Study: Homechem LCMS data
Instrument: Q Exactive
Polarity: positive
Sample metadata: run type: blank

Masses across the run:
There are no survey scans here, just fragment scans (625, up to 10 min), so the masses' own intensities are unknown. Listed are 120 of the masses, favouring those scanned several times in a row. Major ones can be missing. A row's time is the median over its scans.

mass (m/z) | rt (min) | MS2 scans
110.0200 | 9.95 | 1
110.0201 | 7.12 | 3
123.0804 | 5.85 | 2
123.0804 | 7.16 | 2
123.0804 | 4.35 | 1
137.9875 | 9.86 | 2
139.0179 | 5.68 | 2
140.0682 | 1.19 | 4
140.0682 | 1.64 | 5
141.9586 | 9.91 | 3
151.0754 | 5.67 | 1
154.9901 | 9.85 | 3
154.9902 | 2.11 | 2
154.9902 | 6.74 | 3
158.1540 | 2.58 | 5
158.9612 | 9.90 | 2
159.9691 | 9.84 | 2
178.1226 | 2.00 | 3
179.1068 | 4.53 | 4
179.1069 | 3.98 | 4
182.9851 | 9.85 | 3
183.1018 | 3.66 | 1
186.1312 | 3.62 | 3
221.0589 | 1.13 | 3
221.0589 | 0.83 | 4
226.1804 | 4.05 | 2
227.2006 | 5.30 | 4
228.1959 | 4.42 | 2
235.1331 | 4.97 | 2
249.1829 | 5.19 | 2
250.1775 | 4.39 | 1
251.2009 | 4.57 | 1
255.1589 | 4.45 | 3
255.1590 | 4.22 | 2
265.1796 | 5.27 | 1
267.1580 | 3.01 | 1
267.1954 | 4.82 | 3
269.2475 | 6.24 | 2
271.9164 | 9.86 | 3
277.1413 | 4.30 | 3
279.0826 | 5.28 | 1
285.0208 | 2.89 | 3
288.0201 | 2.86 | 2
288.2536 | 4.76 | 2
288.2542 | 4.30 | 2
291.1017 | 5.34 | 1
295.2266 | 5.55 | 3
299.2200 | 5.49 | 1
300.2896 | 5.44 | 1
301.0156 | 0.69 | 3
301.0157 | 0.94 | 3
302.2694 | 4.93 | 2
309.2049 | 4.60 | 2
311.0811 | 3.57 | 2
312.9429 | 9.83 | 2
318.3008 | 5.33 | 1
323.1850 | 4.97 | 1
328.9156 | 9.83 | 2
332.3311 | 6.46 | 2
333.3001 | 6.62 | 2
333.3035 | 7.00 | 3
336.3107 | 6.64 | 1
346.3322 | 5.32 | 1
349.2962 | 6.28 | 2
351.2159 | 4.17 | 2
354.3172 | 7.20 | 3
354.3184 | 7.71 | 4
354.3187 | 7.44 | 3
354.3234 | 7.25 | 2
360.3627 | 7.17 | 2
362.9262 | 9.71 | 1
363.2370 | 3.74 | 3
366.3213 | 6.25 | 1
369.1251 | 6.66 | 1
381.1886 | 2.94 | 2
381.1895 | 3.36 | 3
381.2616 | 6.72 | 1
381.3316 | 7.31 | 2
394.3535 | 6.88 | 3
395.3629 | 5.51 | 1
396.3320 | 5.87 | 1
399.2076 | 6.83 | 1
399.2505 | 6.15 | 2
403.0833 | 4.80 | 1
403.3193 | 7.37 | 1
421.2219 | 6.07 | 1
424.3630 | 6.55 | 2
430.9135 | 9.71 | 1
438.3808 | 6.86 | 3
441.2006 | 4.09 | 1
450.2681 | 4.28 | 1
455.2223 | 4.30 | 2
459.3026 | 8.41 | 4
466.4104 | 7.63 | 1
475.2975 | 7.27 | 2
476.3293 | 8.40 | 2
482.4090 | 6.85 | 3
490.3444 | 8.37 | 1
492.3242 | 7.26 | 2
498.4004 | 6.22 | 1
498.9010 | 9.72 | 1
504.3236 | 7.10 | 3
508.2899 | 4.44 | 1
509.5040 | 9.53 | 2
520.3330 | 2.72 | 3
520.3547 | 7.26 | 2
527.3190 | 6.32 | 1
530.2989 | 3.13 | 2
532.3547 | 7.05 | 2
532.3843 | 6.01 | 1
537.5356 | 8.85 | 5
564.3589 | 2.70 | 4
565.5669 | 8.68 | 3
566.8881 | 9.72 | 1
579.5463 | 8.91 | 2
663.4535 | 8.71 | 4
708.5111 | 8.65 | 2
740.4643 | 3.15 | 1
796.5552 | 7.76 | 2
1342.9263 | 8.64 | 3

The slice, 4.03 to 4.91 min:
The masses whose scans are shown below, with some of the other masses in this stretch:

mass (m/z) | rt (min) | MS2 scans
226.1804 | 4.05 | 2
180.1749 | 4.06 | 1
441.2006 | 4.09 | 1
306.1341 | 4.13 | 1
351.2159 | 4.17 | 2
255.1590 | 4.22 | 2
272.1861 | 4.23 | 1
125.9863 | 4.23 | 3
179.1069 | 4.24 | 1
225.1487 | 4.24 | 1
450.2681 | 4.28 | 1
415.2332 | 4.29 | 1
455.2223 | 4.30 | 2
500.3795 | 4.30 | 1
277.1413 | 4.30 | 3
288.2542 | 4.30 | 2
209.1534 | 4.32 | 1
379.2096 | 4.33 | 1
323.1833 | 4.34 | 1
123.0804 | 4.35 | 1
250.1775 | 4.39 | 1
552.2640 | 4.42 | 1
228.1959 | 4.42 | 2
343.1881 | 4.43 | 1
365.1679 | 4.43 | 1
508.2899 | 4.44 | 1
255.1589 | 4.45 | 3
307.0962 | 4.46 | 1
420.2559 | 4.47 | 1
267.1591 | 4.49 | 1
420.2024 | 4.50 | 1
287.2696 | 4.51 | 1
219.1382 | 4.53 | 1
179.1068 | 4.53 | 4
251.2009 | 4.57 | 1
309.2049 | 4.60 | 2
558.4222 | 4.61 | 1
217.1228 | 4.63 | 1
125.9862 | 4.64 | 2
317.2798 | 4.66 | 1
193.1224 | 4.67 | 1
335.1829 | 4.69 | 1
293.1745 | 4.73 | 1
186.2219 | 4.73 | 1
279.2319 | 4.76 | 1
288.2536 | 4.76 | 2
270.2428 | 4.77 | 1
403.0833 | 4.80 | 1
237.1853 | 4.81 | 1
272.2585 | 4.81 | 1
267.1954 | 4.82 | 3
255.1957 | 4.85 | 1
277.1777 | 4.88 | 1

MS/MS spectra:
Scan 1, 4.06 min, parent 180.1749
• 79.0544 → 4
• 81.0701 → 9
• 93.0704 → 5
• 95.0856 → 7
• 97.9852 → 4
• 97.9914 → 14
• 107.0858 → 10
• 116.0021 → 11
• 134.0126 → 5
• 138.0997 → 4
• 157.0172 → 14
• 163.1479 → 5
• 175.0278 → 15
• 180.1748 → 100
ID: Composition C12H22N+; not identified further. May be an in-source fragment.

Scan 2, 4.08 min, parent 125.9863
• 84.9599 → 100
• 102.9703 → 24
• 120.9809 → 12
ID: Reads as calcium adduct ion (CaC3H4NO2+).

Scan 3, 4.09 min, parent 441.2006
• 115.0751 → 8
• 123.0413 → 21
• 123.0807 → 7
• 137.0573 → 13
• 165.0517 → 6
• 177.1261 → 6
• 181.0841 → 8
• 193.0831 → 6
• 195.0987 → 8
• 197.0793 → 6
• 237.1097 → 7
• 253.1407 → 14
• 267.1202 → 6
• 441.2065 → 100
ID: By mass alone: 123.0807 C8H11O+, 115.0751 C6H11O2+.

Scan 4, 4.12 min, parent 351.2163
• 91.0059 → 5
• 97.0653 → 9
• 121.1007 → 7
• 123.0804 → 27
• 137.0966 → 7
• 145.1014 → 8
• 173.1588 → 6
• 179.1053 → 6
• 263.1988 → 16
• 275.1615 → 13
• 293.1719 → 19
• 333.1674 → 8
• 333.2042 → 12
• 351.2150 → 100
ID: Tentative composition C20H31O5+.

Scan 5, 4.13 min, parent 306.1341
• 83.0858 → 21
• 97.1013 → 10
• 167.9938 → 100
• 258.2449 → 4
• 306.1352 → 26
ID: Tentative composition C17H24NS2+.
Assigned peaks:
- 306.1352 C17H24NS2+ precursor
- 167.9938 C7H6NS2+
- 97.1013 C7H13+
- 83.0858 C6H11+

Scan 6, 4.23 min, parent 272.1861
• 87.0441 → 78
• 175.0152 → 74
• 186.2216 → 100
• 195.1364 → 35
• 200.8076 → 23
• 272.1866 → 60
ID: Tentative composition C14H26NO4+. This ion alone may not settle the call.

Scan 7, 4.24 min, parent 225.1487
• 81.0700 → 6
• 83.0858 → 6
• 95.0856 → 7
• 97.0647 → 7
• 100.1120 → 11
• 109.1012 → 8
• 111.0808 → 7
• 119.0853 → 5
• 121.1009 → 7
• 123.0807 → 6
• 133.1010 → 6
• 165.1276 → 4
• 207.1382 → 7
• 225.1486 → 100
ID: Likely formula C13H20O3 ([M+H]+, ion C13H21O3+).
Assigned peaks:
- 225.1486 C13H21O3+ precursor
- 207.1382 C13H19O2+
- 165.1276 C11H17O+
- 133.1010 C10H13+
- 123.0807 C8H11O+
- 121.1009 C9H13+
- 119.0853 C9H11+
- 111.0808 C7H11O+
- 109.1012 C8H13+
- 97.0647 C6H9O+
- 95.0856 C7H11+
- 83.0858 C6H11+
- 81.0700 C6H9+
Structure candidates for C13H20O3 [M+H]+, most likely first:
- Furfuryl octanoate, CCCCCCCC(=O)OCc1ccco1, p=0.25
- other, p=0.75

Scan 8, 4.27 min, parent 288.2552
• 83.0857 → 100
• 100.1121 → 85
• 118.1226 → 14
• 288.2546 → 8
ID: By mass alone: 118.1226 C6H16NO+, 100.1121 C6H14N+, 83.0857 C6H11+.

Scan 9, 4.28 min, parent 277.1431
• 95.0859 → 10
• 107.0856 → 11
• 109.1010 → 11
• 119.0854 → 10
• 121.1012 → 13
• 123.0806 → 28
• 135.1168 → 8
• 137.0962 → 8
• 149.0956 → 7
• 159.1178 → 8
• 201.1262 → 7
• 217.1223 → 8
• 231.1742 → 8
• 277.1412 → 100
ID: Formula candidates: C16H21O4+, score 0.67. The first would be C16H20O4 as [M+H]+. Assuming C16H21O4+: fragment formulas: 217.1223 C14H17O2+, 159.1178 C12H15+, 149.0956 C10H13O+, 137.0962 C9H13O+, 135.1168 C10H15+, 123.0806 C8H11O+, 121.1012 C9H13+, 119.0854 C9H11+, 109.1010 C8H13+, 107.0856 C8H11+, 95.0859 C7H11+. Neutral losses: C2H4O2 to 217.1223.

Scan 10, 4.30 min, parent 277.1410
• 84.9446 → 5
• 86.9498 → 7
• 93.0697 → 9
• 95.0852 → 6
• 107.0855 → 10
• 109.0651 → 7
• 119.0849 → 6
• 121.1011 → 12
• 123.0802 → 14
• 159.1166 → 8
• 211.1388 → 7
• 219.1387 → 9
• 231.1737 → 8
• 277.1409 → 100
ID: Likely formula C14H22O4 ([M+Na]+, ion C14H22NaO4+). This ion alone may not settle the call.
Assigned peaks:
- 277.1409 C14H22NaO4+ precursor
- 219.1387 C14H19O2+
- 159.1166 C12H15+
- 123.0802 C8H11O+
- 121.1011 C9H13+
- 119.0849 C9H11+
- 109.0651 C7H9O+
- 107.0855 C8H11+
- 95.0852 C7H11+
- 93.0697 C7H9+

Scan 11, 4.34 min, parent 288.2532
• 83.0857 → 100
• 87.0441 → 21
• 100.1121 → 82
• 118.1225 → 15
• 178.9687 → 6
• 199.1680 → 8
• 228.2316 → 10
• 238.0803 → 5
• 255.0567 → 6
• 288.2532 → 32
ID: Likely formula C16H33NO3 ([M+H]+, ion C16H34NO3+). Class: Fatty Acyls.
Assigned peaks:
- 288.2532 C16H34NO3+ precursor
- 228.2316 C14H30NO+
- 118.1225 C6H16NO+
- 100.1121 C6H14N+
- 87.0441 C4H7O2+
- 83.0857 C6H11+
Structure candidates for C16H33NO3 [M+H]+, most likely first:
- NCCCCCCOC(=O)CCCCCCCCCO (in silico), p=0.08
- O=C(CCCCCCCCCO)NCCCCCCO (in silico), p=0.03
- other, p=0.89

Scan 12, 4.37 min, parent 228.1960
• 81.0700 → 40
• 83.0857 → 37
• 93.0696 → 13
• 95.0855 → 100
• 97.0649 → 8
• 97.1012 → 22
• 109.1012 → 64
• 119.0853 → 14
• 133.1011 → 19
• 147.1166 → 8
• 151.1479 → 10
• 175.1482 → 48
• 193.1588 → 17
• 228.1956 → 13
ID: Composition C13H26NO2+; not identified further. Class: Fatty Acyls.
Assigned peaks:
- 228.1956 C13H26NO2+ precursor
- 193.1588 C13H21O+
- 175.1482 C13H19+
- 151.1479 C11H19+
- 147.1166 C11H15+
- 133.1011 C10H13+
- 119.0853 C9H11+
- 109.1012 C8H13+
- 97.1012 C7H13+
- 97.0649 C6H9O+
- 95.0855 C7H11+
- 93.0696 C7H9+
- 83.0857 C6H11+
- 81.0700 C6H9+

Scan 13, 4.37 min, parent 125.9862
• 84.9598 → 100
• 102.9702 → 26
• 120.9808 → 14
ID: Reads as calcium adduct ion (CaC3H4NO2+).

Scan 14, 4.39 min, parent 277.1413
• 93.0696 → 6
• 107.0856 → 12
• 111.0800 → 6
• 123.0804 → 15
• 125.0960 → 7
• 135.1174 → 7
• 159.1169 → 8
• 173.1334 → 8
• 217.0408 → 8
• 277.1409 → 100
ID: Composition C14H22NaO4+; not identified further. This ion alone may not settle the call.
Assigned peaks:
- 277.1409 C14H22NaO4+ precursor
- 173.1334 C13H17+
- 159.1169 C12H15+
- 135.1174 C10H15+
- 125.0960 C8H13O+
- 123.0804 C8H11O+
- 111.0800 C7H11O+
- 107.0856 C8H11+
- 93.0696 C7H9+

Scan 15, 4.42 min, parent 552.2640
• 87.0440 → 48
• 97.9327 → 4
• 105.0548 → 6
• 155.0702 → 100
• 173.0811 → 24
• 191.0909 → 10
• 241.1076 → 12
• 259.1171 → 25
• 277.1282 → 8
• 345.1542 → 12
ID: [M+NH4]+ of C24H38O13, probably CC(O)CC(=O)OC(C)CC(=O)OC(C)CC(=O)OC(C)CC(=O)OC(C)CC(=O)OC(C)CC(=O)O.
Assigned peaks:
- 345.1542 C16H25O8+
- 277.1282 C12H21O7+
- 259.1171 C12H19O6+
- 241.1076 C12H17O5+
- 191.0909 C8H15O5+
- 173.0811 C8H13O4+
- 155.0702 C8H11O3+
- 105.0548 C4H9O3+
- 87.0440 C4H7O2+
Structure candidates for C24H38O13 [M+NH4]+, most likely first:
- CC(O)CC(=O)OC(C)CC(=O)OC(C)CC(=O)OC(C)CC(=O)OC(C)CC(=O)OC(C)CC(=O)O, p=0.76
- other, p=0.24

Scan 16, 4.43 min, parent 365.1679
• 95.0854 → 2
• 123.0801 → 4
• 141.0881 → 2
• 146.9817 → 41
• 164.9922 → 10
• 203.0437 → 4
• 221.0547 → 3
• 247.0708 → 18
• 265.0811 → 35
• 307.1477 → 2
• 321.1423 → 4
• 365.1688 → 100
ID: [M+Na]+ of C14H31O7P, probably bis(2-butoxyethyl) 2-hydroxyethyl phosphate, CCCCOCCOP(=O)(OCCO)OCCOCCCC.
Assigned peaks:
- 365.1688 C14H31NaO7P+ precursor
- 321.1423 C12H27NaO6P+
- 265.0811 C8H19NaO6P+
- 247.0708 C8H17NaO5P+
- 221.0547 C6H15NaO5P+
- 203.0437 C6H13NaO4P+
- 164.9922 C2H7NaO5P+
- 146.9817 C2H5NaO4P+
- 141.0881 C6H14NaO2+
- 123.0801 C8H11O+
- 95.0854 C7H11+
Structure candidates for C14H31O7P [M+Na]+, most likely first:
- bis(2-butoxyethyl) 2-hydroxyethyl phosphate, CCCCOCCOP(=O)(OCCO)OCCOCCCC, p=0.73
- other, p=0.27

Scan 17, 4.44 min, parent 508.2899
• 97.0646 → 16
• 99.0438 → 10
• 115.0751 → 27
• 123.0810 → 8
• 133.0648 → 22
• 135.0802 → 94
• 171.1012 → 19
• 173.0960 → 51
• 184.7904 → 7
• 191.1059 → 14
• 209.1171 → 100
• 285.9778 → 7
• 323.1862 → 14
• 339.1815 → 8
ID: Likely formula C27H38O8 ([M+NH4]+, ion C27H42NO8+). Class: Benzene and substituted derivatives.
Assigned peaks:
- 339.1815 C18H27O6+
- 323.1862 C18H27O5+
- 209.1171 C12H17O3+
- 191.1059 C12H15O2+
- 173.0960 C12H13O+
- 171.1012 C9H15O3+
- 135.0802 C9H11O+
- 133.0648 C9H9O+
- 123.0810 C8H11O+
- 115.0751 C6H11O2+
- 99.0438 C5H7O2+
- 97.0646 C6H9O+

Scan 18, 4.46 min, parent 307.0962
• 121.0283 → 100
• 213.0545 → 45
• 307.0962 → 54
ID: Composition C19H15O4+; not identified further. Class: Benzene and substituted derivatives.
Assigned peaks:
- 307.0962 C19H15O4+ precursor
- 213.0545 C13H9O3+
- 121.0283 C7H5O2+

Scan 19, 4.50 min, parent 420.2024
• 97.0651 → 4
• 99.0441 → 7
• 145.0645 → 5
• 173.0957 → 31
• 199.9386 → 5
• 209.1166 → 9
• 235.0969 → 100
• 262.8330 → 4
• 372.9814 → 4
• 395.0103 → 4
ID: Likely formula C22H26O7 ([M+NH4]+, ion C22H30NO7+). Class: Benzene and substituted derivatives.
Assigned peaks:
- 235.0969 C13H15O4+
- 209.1166 C12H17O3+
- 173.0957 C12H13O+
- 145.0645 C10H9O+
- 99.0441 C5H7O2+
- 97.0651 C6H9O+
Structure candidates for C22H26O7 [M+NH4]+, most likely first:
- CC(C)(c1ccc(OCC(O)CO)cc1)c1ccc(OCC2COC(=O)O2)cc1 (in silico), p=0.21
- other, p=0.79

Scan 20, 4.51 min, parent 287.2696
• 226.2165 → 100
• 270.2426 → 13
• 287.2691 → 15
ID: Likely formula C16H34N2O2 ([M+H]+, ion C16H35N2O2+).
Assigned peaks:
- 287.2691 C16H35N2O2+ precursor
- 270.2426 C16H32NO2+
- 226.2165 C14H28NO+
Structure candidates for C16H34N2O2 [M+H]+, most likely first:
- N-[2-(2-hydroxyethylamino)ethyl]dodecanamide, CCCCCCCCCCCC(=O)NCCNCCO, p=0.23
- other, p=0.77

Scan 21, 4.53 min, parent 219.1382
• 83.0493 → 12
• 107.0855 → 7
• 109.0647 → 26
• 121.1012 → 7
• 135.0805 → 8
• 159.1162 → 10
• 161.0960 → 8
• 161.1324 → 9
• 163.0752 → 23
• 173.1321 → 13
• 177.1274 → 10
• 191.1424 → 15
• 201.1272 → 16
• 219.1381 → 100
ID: Composition C14H19O2+; not identified further.
Assigned peaks:
- 219.1381 C14H19O2+ precursor
- 201.1272 C14H17O+
- 191.1424 C13H19O+
- 177.1274 C12H17O+
- 173.1321 C13H17+
- 163.0752 C10H11O2+
- 161.1324 C12H17+
- 161.0960 C11H13O+
- 159.1162 C12H15+
- 135.0805 C9H11O+
- 121.1012 C9H13+
- 109.0647 C7H9O+
- 107.0855 C8H11+
- 83.0493 C5H7O+

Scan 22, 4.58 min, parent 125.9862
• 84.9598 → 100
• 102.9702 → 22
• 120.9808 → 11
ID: Reads as calcium adduct ion (CaC3H4NO2+).

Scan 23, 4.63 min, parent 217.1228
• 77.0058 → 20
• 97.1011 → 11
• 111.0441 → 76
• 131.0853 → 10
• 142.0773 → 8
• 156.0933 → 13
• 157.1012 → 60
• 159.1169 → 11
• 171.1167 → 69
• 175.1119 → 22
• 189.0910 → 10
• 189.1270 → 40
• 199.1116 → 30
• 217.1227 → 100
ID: Composition C14H17O2+; not identified further.
Assigned peaks:
- 217.1227 C14H17O2+ precursor
- 199.1116 C14H15O+
- 189.1270 C13H17O+
- 189.0910 C12H13O2+
- 175.1119 C12H15O+
- 171.1167 C13H15+
- 159.1169 C12H15+
- 157.1012 C12H13+
- 156.0933 C12H12+•
- 142.0773 C11H10+•
- 131.0853 C10H11+
- 111.0441 C6H7O2+
- 97.1011 C7H13+

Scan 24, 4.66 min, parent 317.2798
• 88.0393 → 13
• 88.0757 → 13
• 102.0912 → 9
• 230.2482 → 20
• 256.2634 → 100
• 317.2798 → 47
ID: Composition C17H37N2O3+; not identified further.
Assigned peaks:
- 317.2798 C17H37N2O3+ precursor
- 256.2634 C16H34NO+
- 230.2482 C14H32NO+
- 102.0912 C5H12NO+
- 88.0757 C4H10NO+
- 88.0393 C3H6NO2+
Structure candidates for C17H36N2O3 [M+H]+, most likely first:
- CCCCCCCCCCCCN(CCO)CCOC(N)=O (in silico), p=0.11
- other, p=0.89

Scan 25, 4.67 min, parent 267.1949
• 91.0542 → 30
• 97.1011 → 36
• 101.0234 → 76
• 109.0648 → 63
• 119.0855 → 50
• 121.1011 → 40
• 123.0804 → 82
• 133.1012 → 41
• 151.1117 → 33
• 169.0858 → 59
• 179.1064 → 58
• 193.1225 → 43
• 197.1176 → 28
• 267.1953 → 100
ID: Tentative composition C16H27O3+.
Assigned peaks:
- 267.1953 C16H27O3+ precursor
- 197.1176 C11H17O3+
- 193.1225 C12H17O2+
- 179.1064 C11H15O2+
- 169.0858 C9H13O3+
- 151.1117 C10H15O+
- 133.1012 C10H13+
- 123.0804 C8H11O+
- 121.1011 C9H13+
- 119.0855 C9H11+
- 109.0648 C7H9O+
- 101.0234 C4H5O3+
- 97.1011 C7H13+
- 91.0542 C7H7+

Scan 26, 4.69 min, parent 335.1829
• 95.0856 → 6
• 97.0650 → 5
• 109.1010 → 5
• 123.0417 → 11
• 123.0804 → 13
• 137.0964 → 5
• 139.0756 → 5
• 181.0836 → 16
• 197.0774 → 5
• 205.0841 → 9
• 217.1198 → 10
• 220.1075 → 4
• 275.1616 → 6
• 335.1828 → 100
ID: Likely formula C17H28O5 ([M+Na]+, ion C17H28NaO5+).
Assigned peaks:
- 335.1828 C17H28NaO5+ precursor
- 275.1616 C15H24NaO3+
- 217.1198 C12H18NaO2+
- 205.0841 C10H14NaO3+
- 197.0774 C8H14NaO4+
- 181.0836 C8H14NaO3+
- 139.0756 C8H11O2+
- 137.0964 C9H13O+
- 123.0804 C8H11O+
- 123.0417 C5H8NaO2+
- 109.1010 C8H13+
- 97.0650 C6H9O+
- 95.0856 C7H11+

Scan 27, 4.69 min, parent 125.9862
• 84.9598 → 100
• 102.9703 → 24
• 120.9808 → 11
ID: Reads as calcium adduct ion (CaC3H4NO2+).

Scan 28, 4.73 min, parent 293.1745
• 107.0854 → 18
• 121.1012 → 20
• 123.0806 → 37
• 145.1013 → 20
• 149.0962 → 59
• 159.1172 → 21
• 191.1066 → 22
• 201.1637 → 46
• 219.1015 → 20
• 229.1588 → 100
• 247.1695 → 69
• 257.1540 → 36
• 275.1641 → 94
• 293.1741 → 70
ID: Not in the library, but it fragments like parthenolide (C=C1C(=O)OC2C1CCC(C)=CCCC1(C)OC21) offset by +44.0262 = +C2H4O. (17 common, 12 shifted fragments) Likely C17H24O4, observed as [M+H]+. Treat the relationship as a lead only.
Assigned peaks:
- 293.1741 C17H25O4+ precursor
- 275.1641 C17H23O3+
- 257.1540 C17H21O2+
- 247.1695 C16H23O2+
- 229.1588 C16H21O+
- 219.1015 C13H15O3+
- 191.1066 C12H15O2+
- 159.1172 C12H15+
- 149.0962 C10H13O+
- 145.1013 C11H13+
- 123.0806 C8H11O+
- 121.1012 C9H13+
- 107.0854 C8H11+

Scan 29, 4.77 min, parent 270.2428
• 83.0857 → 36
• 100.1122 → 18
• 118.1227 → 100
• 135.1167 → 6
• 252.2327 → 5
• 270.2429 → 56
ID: Composition C16H32NO2+; not identified further.
Assigned peaks:
- 270.2429 C16H32NO2+ precursor
- 252.2327 C16H30NO+
- 135.1167 C10H15+
- 118.1227 C6H16NO+
- 100.1122 C6H14N+
- 83.0857 C6H11+

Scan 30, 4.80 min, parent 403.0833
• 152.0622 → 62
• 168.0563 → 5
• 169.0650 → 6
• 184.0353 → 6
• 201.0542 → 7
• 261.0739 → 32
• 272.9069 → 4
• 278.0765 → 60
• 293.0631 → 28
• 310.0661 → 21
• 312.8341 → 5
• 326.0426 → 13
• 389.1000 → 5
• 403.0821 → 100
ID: Tentatively 1-(benzenesulfinyl)-4-[4-(benzenesulfinyl)phenyl]benzene, O=S(c1ccccc1)c1ccc(-c2ccc(S(=O)c3ccccc3)cc2)cc1 (C24H18O2S2, [M+H]+). Class: Benzene and substituted derivatives.
Assigned peaks:
- 403.0821 C24H19O2S2+ precursor
- 326.0426 C18H14O2S2+•
- 293.0631 C18H13O2S+
- 278.0765 C18H14OS+•
- 261.0739 C18H13S+
- 169.0650 C12H9O+
- 152.0622 C12H8+•
Structure candidates for C24H18O2S2 [M+H]+, most likely first:
- 1-(benzenesulfinyl)-4-[4-(benzenesulfinyl)phenyl]benzene, O=S(c1ccccc1)c1ccc(-c2ccc(S(=O)c3ccccc3)cc2)cc1, p=0.52
- 1-[4-(benzenesulfonyl)phenyl]-4-phenylsulfanylbenzene, O=S(=O)(c1ccccc1)c1ccc(-c2ccc(Sc3ccccc3)cc2)cc1, p=0.10
- other, p=0.38

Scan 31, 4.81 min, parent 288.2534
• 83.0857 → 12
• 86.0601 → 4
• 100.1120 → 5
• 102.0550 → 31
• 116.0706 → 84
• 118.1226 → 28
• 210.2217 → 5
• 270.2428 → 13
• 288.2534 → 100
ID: Likely formula C16H33NO3 ([M+H]+, ion C16H34NO3+).
Assigned peaks:
- 288.2534 C16H34NO3+ precursor
- 270.2428 C16H32NO2+
- 210.2217 C14H28N+
- 118.1226 C6H16NO+
- 116.0706 C5H10NO2+
- 102.0550 C4H8NO2+
- 100.1120 C6H14N+
- 86.0601 C4H8NO+
- 83.0857 C6H11+

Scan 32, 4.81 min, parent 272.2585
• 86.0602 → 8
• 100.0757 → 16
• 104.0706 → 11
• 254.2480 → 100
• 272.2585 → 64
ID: Likely formula C16H33NO2 ([M+H]+, ion C16H34NO2+).
Assigned peaks:
- 272.2585 C16H34NO2+ precursor
- 254.2480 C16H32NO+
- 104.0706 C4H10NO2+
- 100.0757 C5H10NO+
- 86.0602 C4H8NO+
Structure candidates for C16H33NO2 [M+H]+, most likely first:
- CCCCCCCCCCCCN1CCOC(O)C1 (in silico), p=0.11
- other, p=0.89

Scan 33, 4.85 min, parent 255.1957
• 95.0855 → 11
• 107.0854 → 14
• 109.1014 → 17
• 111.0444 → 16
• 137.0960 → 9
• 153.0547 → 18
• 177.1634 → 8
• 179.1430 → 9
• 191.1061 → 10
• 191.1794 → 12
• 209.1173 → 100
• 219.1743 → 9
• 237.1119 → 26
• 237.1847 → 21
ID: Composition C15H27O3+; not identified further. Some main peaks are unassigned, so the spectrum may be mixed.

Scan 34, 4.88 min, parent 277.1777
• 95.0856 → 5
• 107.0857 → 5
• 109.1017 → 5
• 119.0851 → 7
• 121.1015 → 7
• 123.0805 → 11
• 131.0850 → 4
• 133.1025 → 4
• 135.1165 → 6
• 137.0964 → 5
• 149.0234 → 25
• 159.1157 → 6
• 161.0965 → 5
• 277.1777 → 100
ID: Tentative composition C15H26NaO3+.
Assigned peaks:
- 277.1777 C15H26NaO3+ precursor
- 137.0964 C9H13O+
- 135.1165 C10H15+
- 131.0850 C10H11+
- 123.0805 C8H11O+
- 121.1015 C9H13+
- 119.0851 C9H11+
- 109.1017 C8H13+
- 107.0857 C8H11+
- 95.0856 C7H11+

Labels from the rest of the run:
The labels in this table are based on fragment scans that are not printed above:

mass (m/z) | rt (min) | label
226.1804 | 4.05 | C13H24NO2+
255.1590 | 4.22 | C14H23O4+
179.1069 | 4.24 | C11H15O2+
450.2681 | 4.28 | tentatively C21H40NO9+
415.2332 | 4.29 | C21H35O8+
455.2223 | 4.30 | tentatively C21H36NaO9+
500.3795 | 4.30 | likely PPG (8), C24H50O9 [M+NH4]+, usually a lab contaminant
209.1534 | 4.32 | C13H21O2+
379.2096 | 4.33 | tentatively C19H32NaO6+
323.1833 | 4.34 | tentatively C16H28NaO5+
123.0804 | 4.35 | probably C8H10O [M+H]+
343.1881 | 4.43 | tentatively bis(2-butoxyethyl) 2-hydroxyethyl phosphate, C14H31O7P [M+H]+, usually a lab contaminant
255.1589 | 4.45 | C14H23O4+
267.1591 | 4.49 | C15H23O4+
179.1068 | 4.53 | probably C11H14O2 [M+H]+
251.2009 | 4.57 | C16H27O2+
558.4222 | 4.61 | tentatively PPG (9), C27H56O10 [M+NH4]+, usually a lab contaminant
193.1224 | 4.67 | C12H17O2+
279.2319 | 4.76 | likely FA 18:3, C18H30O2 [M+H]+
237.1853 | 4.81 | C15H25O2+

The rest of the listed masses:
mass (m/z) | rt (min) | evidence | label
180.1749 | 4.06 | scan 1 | probably C12H22N+
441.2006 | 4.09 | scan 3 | unknown
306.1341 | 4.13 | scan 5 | tentatively C17H24NS2+
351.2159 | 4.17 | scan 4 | tentatively C20H31O5+
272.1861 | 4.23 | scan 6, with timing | probably [M+NH4]+ of the molecule that gives 277.1413 (C14H22O4)
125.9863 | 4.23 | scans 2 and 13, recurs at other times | probably a calcium adduct ion (perhaps background, or a peak's tail)
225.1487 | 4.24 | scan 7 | probably C13H20O3 [M+H]+
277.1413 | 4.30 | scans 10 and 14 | probably C14H22O4 [M+Na]+
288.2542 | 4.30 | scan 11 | probably C16H33NO3 [M+H]+
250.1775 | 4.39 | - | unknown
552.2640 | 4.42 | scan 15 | likely CC(O)CC(=O)OC(C)CC(=O)OC(C)CC(=O)OC(C)CC(=O)OC(C)CC(=O)OC(C)CC(=O)O, C24H38O13 [M+NH4]+, usually a lab contaminant
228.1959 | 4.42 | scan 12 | C13H26NO2+
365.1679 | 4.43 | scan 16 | likely bis(2-butoxyethyl) 2-hydroxyethyl phosphate, C14H31O7P [M+Na]+, usually a lab contaminant
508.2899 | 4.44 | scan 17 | probably C27H38O8 [M+NH4]+
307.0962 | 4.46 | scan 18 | C19H15O4+
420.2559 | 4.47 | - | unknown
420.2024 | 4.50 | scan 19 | probably C22H26O7 [M+NH4]+
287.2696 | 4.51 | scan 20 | probably C16H34N2O2 [M+H]+
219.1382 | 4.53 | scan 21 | C14H19O2+
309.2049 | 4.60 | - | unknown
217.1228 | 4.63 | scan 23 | C14H17O2+
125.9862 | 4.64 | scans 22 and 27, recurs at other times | probably a calcium adduct ion (perhaps background, or a peak's tail)
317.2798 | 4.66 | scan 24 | C17H37N2O3+
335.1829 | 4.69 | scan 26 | probably C17H28O5 [M+Na]+
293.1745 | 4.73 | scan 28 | probably C17H24O4 [M+H]+
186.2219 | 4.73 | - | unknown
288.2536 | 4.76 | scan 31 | probably C16H33NO3 [M+H]+
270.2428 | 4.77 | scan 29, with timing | probably [M+H-H2O]+ of the molecule that gives 288.2536 (C16H33NO3)
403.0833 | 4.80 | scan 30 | tentatively 1-(benzenesulfinyl)-4-[4-(benzenesulfinyl)phenyl]benzene, C24H18O2S2 [M+H]+, usually a lab contaminant
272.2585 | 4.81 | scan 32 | probably C16H33NO2 [M+H]+
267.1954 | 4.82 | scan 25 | tentatively C16H27O3+
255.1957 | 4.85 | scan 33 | probably C15H27O3+ (the spectrum may be mixed)
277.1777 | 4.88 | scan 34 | tentatively C15H26NaO3+

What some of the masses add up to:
- At 4.30 min, 2 masses probably come from one molecule, C14H22O4: 277.1413 [M+Na]+ and 272.1861 [M+NH4]+.
- At 4.76 min, 2 masses probably come from one molecule, C16H33NO3: 288.2536 [M+H]+ and 270.2428 [M+H-H2O]+.